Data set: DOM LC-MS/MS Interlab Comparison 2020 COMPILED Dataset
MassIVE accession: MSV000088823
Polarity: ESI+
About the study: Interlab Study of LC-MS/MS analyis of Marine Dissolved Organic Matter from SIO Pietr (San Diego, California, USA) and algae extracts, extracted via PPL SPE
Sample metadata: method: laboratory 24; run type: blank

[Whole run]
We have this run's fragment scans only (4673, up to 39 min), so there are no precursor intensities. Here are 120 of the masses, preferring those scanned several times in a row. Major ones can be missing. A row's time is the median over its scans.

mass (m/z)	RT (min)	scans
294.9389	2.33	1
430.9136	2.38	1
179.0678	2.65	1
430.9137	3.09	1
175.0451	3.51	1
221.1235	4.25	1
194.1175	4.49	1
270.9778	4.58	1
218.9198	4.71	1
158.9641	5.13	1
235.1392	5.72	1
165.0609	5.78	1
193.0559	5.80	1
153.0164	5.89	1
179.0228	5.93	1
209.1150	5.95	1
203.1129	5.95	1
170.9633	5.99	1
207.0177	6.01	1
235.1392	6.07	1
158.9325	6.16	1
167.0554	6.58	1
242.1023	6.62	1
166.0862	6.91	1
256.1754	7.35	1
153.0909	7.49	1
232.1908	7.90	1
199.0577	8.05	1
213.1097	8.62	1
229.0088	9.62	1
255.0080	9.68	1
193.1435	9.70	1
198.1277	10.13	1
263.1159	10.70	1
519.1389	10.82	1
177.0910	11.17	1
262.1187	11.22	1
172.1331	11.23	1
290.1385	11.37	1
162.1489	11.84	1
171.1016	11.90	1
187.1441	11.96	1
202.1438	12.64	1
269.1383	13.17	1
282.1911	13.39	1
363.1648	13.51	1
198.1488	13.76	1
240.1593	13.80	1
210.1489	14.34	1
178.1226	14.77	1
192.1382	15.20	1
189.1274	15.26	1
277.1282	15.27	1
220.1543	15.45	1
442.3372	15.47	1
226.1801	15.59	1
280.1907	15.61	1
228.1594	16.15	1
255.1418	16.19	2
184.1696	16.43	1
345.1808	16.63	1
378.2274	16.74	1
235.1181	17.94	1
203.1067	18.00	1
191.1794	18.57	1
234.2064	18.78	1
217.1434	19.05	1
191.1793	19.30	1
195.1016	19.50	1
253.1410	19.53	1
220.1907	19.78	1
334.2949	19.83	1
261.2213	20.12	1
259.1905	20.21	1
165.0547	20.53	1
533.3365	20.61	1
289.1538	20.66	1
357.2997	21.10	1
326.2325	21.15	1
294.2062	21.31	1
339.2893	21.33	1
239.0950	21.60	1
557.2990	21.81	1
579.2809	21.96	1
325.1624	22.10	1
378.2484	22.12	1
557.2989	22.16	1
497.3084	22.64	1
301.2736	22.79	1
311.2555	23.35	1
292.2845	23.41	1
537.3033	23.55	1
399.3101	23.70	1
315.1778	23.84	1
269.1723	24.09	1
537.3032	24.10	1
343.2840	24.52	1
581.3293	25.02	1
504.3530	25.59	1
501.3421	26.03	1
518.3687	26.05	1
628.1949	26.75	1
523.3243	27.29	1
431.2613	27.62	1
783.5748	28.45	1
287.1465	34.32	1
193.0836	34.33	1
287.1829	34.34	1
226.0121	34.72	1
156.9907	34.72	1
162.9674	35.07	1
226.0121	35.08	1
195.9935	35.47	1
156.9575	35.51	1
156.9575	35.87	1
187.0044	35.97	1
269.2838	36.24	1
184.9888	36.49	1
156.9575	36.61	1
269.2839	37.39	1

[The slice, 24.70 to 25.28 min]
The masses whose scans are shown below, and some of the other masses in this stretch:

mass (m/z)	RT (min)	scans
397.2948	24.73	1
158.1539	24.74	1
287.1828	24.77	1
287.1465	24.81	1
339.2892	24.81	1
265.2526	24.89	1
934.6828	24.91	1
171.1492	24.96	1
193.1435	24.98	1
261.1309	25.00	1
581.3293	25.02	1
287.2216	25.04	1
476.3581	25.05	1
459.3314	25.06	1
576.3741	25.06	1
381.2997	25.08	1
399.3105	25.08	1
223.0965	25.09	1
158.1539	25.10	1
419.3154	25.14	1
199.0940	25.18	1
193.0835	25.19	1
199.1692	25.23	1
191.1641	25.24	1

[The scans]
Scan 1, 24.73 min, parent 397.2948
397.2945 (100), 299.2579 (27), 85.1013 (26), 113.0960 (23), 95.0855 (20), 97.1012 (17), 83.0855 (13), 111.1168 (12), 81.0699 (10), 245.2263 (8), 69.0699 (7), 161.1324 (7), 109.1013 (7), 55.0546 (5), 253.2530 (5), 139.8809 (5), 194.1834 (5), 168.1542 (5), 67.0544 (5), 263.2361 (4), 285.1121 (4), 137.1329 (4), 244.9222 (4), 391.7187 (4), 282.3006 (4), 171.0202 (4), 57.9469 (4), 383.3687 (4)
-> Composition C23H41O5+; not identified further.
Peaks:
  55.0546: C4H7+
  67.0544: C5H7+
  69.0699: C5H9+
  81.0699: C6H9+
  83.0855: C6H11+
  85.1013: C6H13+
  95.0855: C7H11+
  97.1012: C7H13+
  109.1013: C8H13+
  111.1168: C8H15+
  113.0960: C7H13O+
  137.1329: C10H17+
  161.1324: C12H17+
  245.2263: C18H29+
  253.2530: C17H33O+
  263.2361: C18H31O+
  299.2579: C18H35O3+ (C5H6O2 lost)
  397.2945: C23H41O5+ precursor

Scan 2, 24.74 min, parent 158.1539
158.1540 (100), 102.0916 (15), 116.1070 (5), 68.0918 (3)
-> C9H20NO+; most likely C9H19NO as [M+H]+. No structure assigned.
Peaks:
  102.0916: C5H12NO+ (C4H8 lost)
  116.1070: C6H14NO+ (C3H6 lost)
  158.1540: C9H20NO+ precursor

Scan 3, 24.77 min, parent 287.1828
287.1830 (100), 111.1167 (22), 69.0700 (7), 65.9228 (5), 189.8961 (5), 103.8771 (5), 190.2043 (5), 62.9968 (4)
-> By mass alone: 111.1167 C8H15+, 69.0700 C5H9+. Candidate ion formulas, none certain: C19H27S+, score 0.10. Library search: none.

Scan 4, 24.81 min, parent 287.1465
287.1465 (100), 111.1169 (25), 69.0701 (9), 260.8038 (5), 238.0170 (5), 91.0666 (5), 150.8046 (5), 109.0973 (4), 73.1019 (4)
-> By mass alone: 111.1169 C8H15+, 69.0701 C5H9+. No formula scored well. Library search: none.

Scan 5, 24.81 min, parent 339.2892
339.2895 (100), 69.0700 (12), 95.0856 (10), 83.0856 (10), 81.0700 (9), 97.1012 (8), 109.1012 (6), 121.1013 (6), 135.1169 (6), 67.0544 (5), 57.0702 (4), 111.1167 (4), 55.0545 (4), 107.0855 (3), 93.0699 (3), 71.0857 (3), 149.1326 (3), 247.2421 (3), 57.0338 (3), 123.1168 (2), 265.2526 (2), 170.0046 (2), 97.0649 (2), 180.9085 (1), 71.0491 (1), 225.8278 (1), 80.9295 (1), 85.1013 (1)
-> C21H39O3+; most likely C21H40O4 as [M+H-H2O]+. No structure assigned. Class: Glycerolipids.
Peaks:
  55.0545: C4H7+
  57.0338: C3H5O+
  57.0702: C4H9+
  67.0544: C5H7+
  69.0700: C5H9+
  71.0491: C4H7O+
  71.0857: C5H11+
  81.0700: C6H9+
  83.0856: C6H11+
  85.1013: C6H13+
  93.0699: C7H9+
  95.0856: C7H11+
  97.0649: C6H9O+
  97.1012: C7H13+
  107.0855: C8H11+
  109.1012: C8H13+
  111.1167: C8H15+
  121.1013: C9H13+
  123.1168: C9H15+
  135.1169: C10H15+
  149.1326: C11H17+
  247.2421: C18H31+ (C3H8O3 lost)
  265.2526: C18H33O+ (C3H6O2 lost)
  339.2895: C21H39O3+ precursor

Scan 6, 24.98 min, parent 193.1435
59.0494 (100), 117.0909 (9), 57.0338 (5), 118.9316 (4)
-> C9H21O4+; most likely C9H20O4 as [M+H]+. No structure assigned. Class: Organooxygen compounds.
Possible structures for C9H20O4 [M+H]+ (probability):
  21% 2-[2-(2-hydroxypropoxy)propoxy]propan-1-ol, CC(O)COC(C)COC(C)CO
  13% 3-[3-(3-hydroxypropoxy)propoxy]propan-1-ol, OCCCOCCCOCCCO
  5% 1-[2-(2-hydroxypropoxy)propoxy]propan-2-ol, CC(O)COCC(C)OCC(C)O
  61% not listed
Peaks:
  57.0338: C3H5O+
  59.0494: C3H7O+
  117.0909: C6H13O2+ (C3H8O2 lost)

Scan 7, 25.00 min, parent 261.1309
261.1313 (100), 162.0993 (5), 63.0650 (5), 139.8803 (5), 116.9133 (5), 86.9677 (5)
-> Composition C10H22NaO6+; not identified further. This ion alone may not settle the call.

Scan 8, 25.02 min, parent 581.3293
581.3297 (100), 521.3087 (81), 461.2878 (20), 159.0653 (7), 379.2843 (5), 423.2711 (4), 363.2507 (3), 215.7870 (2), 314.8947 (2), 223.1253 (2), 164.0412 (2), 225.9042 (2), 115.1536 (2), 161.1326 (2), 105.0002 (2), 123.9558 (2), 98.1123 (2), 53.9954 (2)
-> C29H50NaO10+; most likely C29H50O10 as [M+Na]+. No structure assigned.
Peaks:
  159.0653: C7H11O4+
  363.2507: C20H36NaO4+
  379.2843: C23H39O4+
  423.2711: C22H40NaO6+
  461.2878: C25H42NaO6+
  521.3087: C27H46NaO8+ (C2H4O2 lost)
  581.3297: C29H50NaO10+ precursor

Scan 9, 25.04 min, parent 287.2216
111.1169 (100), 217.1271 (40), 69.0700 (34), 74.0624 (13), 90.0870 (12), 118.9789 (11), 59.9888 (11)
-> Tentatively 2,2,4-Trimethyl-1,3-pentadienol diisobutyrate, CC(C)C(=O)OCC(C)(C)C(OC(=O)C(C)C)C(C)C (C16H30O4, [M+H]+). Class: Carboxylic acids and derivatives.
Possible structures for C16H30O4 [M+H]+ (probability):
  66% 2,2,4-Trimethyl-1,3-pentadienol diisobutyrate, CC(C)C(=O)OCC(C)(C)C(OC(=O)C(C)C)C(C)C
  34% not listed
Peaks:
  69.0700: C5H9+
  111.1169: C8H15+

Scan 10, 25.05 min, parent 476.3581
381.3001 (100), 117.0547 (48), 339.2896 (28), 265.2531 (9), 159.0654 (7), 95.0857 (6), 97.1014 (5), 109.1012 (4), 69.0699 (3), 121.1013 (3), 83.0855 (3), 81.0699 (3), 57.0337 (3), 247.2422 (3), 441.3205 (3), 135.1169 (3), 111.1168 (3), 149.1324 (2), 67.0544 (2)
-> C25H50NO7+; most likely C25H46O7 as [M+NH4]+. No structure assigned.
Possible structures for C25H46O7 [M+NH4]+ (probability):
  9% CCCCCCCCCCCCCCCC(CC(=O)OC(CO)COC(C)=O)OC(C)=O
  91% not listed
Peaks:
  95.0857: C7H11+
  97.1014: C7H13+
  109.1012: C8H13+
  117.0547: C5H9O3+
  159.0654: C7H11O4+
  265.2531: C18H33O+
  339.2896: C21H39O3+
  381.3001: C23H41O4+

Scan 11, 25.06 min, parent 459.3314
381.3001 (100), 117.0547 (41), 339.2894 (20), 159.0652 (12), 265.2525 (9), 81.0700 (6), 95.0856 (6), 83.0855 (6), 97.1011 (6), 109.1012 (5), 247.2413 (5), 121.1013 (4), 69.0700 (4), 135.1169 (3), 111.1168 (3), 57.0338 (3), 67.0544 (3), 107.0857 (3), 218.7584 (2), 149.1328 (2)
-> Comes out with scan 10, and together they fit one molecule, C25H46O7, as [M+NH4]+ there and [M+H]+ here. That would make the ion C25H47O7+.
Possible structures for C25H46O7 [M+H]+ (probability):
  9% CCCCCCCCCCCCCCCC(CC(=O)OC(CO)COC(C)=O)OC(C)=O
  91% not listed
Peaks:
  69.0700: C5H9+
  81.0700: C6H9+
  83.0855: C6H11+
  95.0856: C7H11+
  97.1011: C7H13+
  109.1012: C8H13+
  117.0547: C5H9O3+
  121.1013: C9H13+
  159.0652: C7H11O4+
  247.2413: C18H31+
  265.2525: C18H33O+
  339.2894: C21H39O3+
  381.3001: C23H41O4+ (C2H6O3 lost)

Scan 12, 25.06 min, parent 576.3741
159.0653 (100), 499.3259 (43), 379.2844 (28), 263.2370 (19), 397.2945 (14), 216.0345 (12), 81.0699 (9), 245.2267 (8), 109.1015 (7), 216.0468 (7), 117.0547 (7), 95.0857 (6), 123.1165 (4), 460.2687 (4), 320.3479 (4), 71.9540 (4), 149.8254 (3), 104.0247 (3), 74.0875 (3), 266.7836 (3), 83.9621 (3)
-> Comes out with scan 8, and the two masses fit one molecule, C29H50O10, as [M+Na]+ there and [M+NH4]+ here. Tentatively 2,3-diacetyloxypropyl 9,10-diacetyloxyoctadecanoate, CCCCCCCCC(OC(C)=O)C(CCCCCCCC(=O)OCC(COC(C)=O)OC(C)=O)OC(C)=O or a related isomer (C29H50O10, [M+NH4]+).
Possible structures for C29H50O10 [M+NH4]+ (probability):
  30% 2,3-diacetyloxypropyl 9,10-diacetyloxyoctadecanoate, CCCCCCCCC(OC(C)=O)C(CCCCCCCC(=O)OCC(COC(C)=O)OC(C)=O)OC(C)=O
  6% 1,3-diacetyloxypropan-2-yl 9,10-diacetyloxyoctadecanoate, CCCCCCCCC(OC(C)=O)C(CCCCCCCC(=O)OC(COC(C)=O)COC(C)=O)OC(C)=O
  64% not listed
Peaks:
  81.0699: C6H9+
  95.0857: C7H11+
  109.1015: C8H13+
  117.0547: C5H9O3+
  123.1165: C9H15+
  159.0653: C7H11O4+
  216.0345: C4H10NO9+
  245.2267: C18H29+
  263.2370: C18H31O+
  379.2844: C23H39O4+
  397.2945: C23H41O5+
  499.3259: C27H47O8+ (C2H7NO2 lost)

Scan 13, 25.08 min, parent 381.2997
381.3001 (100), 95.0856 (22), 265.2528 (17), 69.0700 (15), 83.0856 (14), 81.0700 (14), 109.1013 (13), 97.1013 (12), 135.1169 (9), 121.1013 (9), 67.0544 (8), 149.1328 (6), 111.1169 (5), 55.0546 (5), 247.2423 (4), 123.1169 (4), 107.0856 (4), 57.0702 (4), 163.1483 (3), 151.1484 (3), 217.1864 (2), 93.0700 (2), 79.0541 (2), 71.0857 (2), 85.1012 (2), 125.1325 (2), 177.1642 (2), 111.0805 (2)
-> Composition C23H41O4+; not identified further. Class: Glycerolipids.
Peaks:
  55.0546: C4H7+
  57.0702: C4H9+
  67.0544: C5H7+
  69.0700: C5H9+
  71.0857: C5H11+
  79.0541: C6H7+
  81.0700: C6H9+
  83.0856: C6H11+
  85.1012: C6H13+
  93.0700: C7H9+
  95.0856: C7H11+
  97.1013: C7H13+
  107.0856: C8H11+
  109.1013: C8H13+
  111.0805: C7H11O+
  111.1169: C8H15+
  121.1013: C9H13+
  123.1169: C9H15+
  125.1325: C9H17+
  135.1169: C10H15+
  149.1328: C11H17+
  151.1484: C11H19+
  163.1483: C12H19+
  177.1642: C13H21+
  247.2423: C18H31+
  265.2528: C18H33O+
  381.3001: C23H41O4+ precursor

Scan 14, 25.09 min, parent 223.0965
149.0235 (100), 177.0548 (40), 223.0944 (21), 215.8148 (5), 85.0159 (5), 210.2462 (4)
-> Tentatively Diethyl phthalate, CCOC(=O)c1ccccc1C(=O)OCC (C12H14O4, [M+H]+).
Possible structures for C12H14O4 [M+H]+ (probability):
  60% Diethyl phthalate, CCOC(=O)c1ccccc1C(=O)OCC
  40% not listed
Peaks:
  149.0235: C8H5O3+ (C4H10O lost)
  177.0548: C10H9O3+ (C2H6O lost)
  223.0944: C12H15O4+ precursor

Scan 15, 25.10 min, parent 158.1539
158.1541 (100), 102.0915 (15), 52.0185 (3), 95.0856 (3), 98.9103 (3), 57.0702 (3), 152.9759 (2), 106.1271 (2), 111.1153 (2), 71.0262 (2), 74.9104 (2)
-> C9H20NO+; most likely C9H19NO as [M+H]+. No structure assigned.
Possible structures for C9H19NO [M+H]+ (probability):
  28% N,N-dibutylformamide, CCCCN(C=O)CCCC
  4% N-tert-butyl-2,2-dimethylpropanamide, CC(C)(C)NC(=O)C(C)(C)C
  68% not listed
Peaks:
  57.0702: C4H9+
  95.0856: C7H11+
  102.0915: C5H12NO+ (C4H8 lost)
  158.1541: C9H20NO+ precursor

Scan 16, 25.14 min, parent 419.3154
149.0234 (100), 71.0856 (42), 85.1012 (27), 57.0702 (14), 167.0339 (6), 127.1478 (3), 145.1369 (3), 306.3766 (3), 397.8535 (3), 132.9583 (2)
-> Level 4: C26H43O4+.
Peaks:
  57.0702: C4H9+
  71.0856: C5H11+
  85.1012: C6H13+
  149.0234: C8H5O3+
  167.0339: C8H7O4+

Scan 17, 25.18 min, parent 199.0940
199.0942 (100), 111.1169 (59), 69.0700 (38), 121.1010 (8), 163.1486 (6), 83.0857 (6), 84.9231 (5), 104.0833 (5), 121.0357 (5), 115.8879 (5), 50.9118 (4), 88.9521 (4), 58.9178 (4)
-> Ion formula probably C8H16NaO4+.
Peaks:
  69.0700: C5H9+
  83.0857: C6H11+
  199.0942: C8H16NaO4+ precursor

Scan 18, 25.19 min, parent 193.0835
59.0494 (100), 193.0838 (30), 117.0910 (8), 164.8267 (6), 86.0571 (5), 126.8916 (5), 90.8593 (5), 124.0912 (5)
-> By mass alone: 117.0910 C6H13O2+, 59.0494 C3H7O+. No formula scored well. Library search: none.

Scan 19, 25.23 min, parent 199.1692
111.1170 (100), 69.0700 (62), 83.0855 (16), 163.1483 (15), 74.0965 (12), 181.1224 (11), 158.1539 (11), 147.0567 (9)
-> Composition C12H23O2+; not identified further.
Peaks:
  69.0700: C5H9+
  83.0855: C6H11+
  111.1170: C8H15+ (C4H8O2 lost)
  163.1483: C12H19+ (2 H2O lost)

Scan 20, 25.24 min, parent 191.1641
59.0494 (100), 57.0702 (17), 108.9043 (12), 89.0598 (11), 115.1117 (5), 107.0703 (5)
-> C10H23O3+; most likely C10H22O3 as [M+H]+. No structure assigned. Class: Organooxygen compounds.
Possible structures for C10H22O3 [M+H]+ (probability):
  19% 1-(1-butoxypropan-2-yloxy)propan-2-ol, CCCCOCC(C)OCC(C)O
  3% 2-(2-butoxypropoxy)propan-1-ol, CCCCOC(C)COC(C)CO
  78% not listed
Peaks:
  57.0702: C4H9+
  59.0494: C3H7O+
  89.0598: C4H9O2+
  107.0703: C4H11O3+ (C6H12 lost)
  115.1117: C7H15O+ (C3H8O2 lost)

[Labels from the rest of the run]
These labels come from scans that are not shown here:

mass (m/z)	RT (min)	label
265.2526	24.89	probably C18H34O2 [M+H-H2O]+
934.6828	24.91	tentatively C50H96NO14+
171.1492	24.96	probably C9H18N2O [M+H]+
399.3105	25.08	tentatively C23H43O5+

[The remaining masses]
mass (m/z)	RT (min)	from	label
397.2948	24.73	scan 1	C23H41O5+
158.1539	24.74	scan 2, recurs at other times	probably C9H19NO [M+H]+ (perhaps background, or a peak's tail)
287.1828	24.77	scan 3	unlabelled
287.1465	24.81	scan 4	unlabelled
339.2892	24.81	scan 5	probably C21H40O4 [M+H-H2O]+
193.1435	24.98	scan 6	probably C9H20O4 [M+H]+
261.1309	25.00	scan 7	probably C10H22NaO6+
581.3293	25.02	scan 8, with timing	probably [M+Na]+ of the molecule that gives 576.3741 (C29H50O10)
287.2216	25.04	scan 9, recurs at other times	tentatively 2,2,4-Trimethyl-1,3-pentadienol diisobutyrate, C16H30O4 [M+H]+, usually a lab contaminant (perhaps background, or a peak's tail)
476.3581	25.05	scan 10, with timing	probably [M+NH4]+ of the molecule that gives 459.3314 (C25H46O7)
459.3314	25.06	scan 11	probably C25H46O7 [M+H]+
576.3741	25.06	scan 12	tentatively 2,3-diacetyloxypropyl 9,10-diacetyloxyoctadecanoate or an isomer, C29H50O10 [M+NH4]+
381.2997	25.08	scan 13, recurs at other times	C23H41O4+ (perhaps background, or a peak's tail)
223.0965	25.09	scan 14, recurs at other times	tentatively Diethyl phthalate, C12H14O4 [M+H]+, usually a lab contaminant (perhaps background, or a peak's tail)
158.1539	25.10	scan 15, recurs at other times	probably C9H19NO [M+H]+ (perhaps background, or a peak's tail)
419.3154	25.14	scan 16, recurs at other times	C26H43O4+ (perhaps background, or a peak's tail)
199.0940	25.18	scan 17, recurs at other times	tentatively C8H16NaO4+ (perhaps background, or a peak's tail)
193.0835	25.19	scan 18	unlabelled
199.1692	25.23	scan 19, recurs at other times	C12H23O2+ (perhaps background, or a peak's tail)
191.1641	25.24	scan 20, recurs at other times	probably C10H22O3 [M+H]+ (perhaps background, or a peak's tail)

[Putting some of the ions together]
- At 25.06 min, 2 masses probably come from one molecule, C25H46O7: 459.3314 [M+H]+ and 476.3581 [M+NH4]+.
- At 25.06 min, 2 masses probably come from one molecule, tentatively 2,3-diacetyloxypropyl 9,10-diacetyloxyoctadecanoate or an isomer (C29H50O10): 576.3741 [M+NH4]+ and 581.3293 [M+Na]+.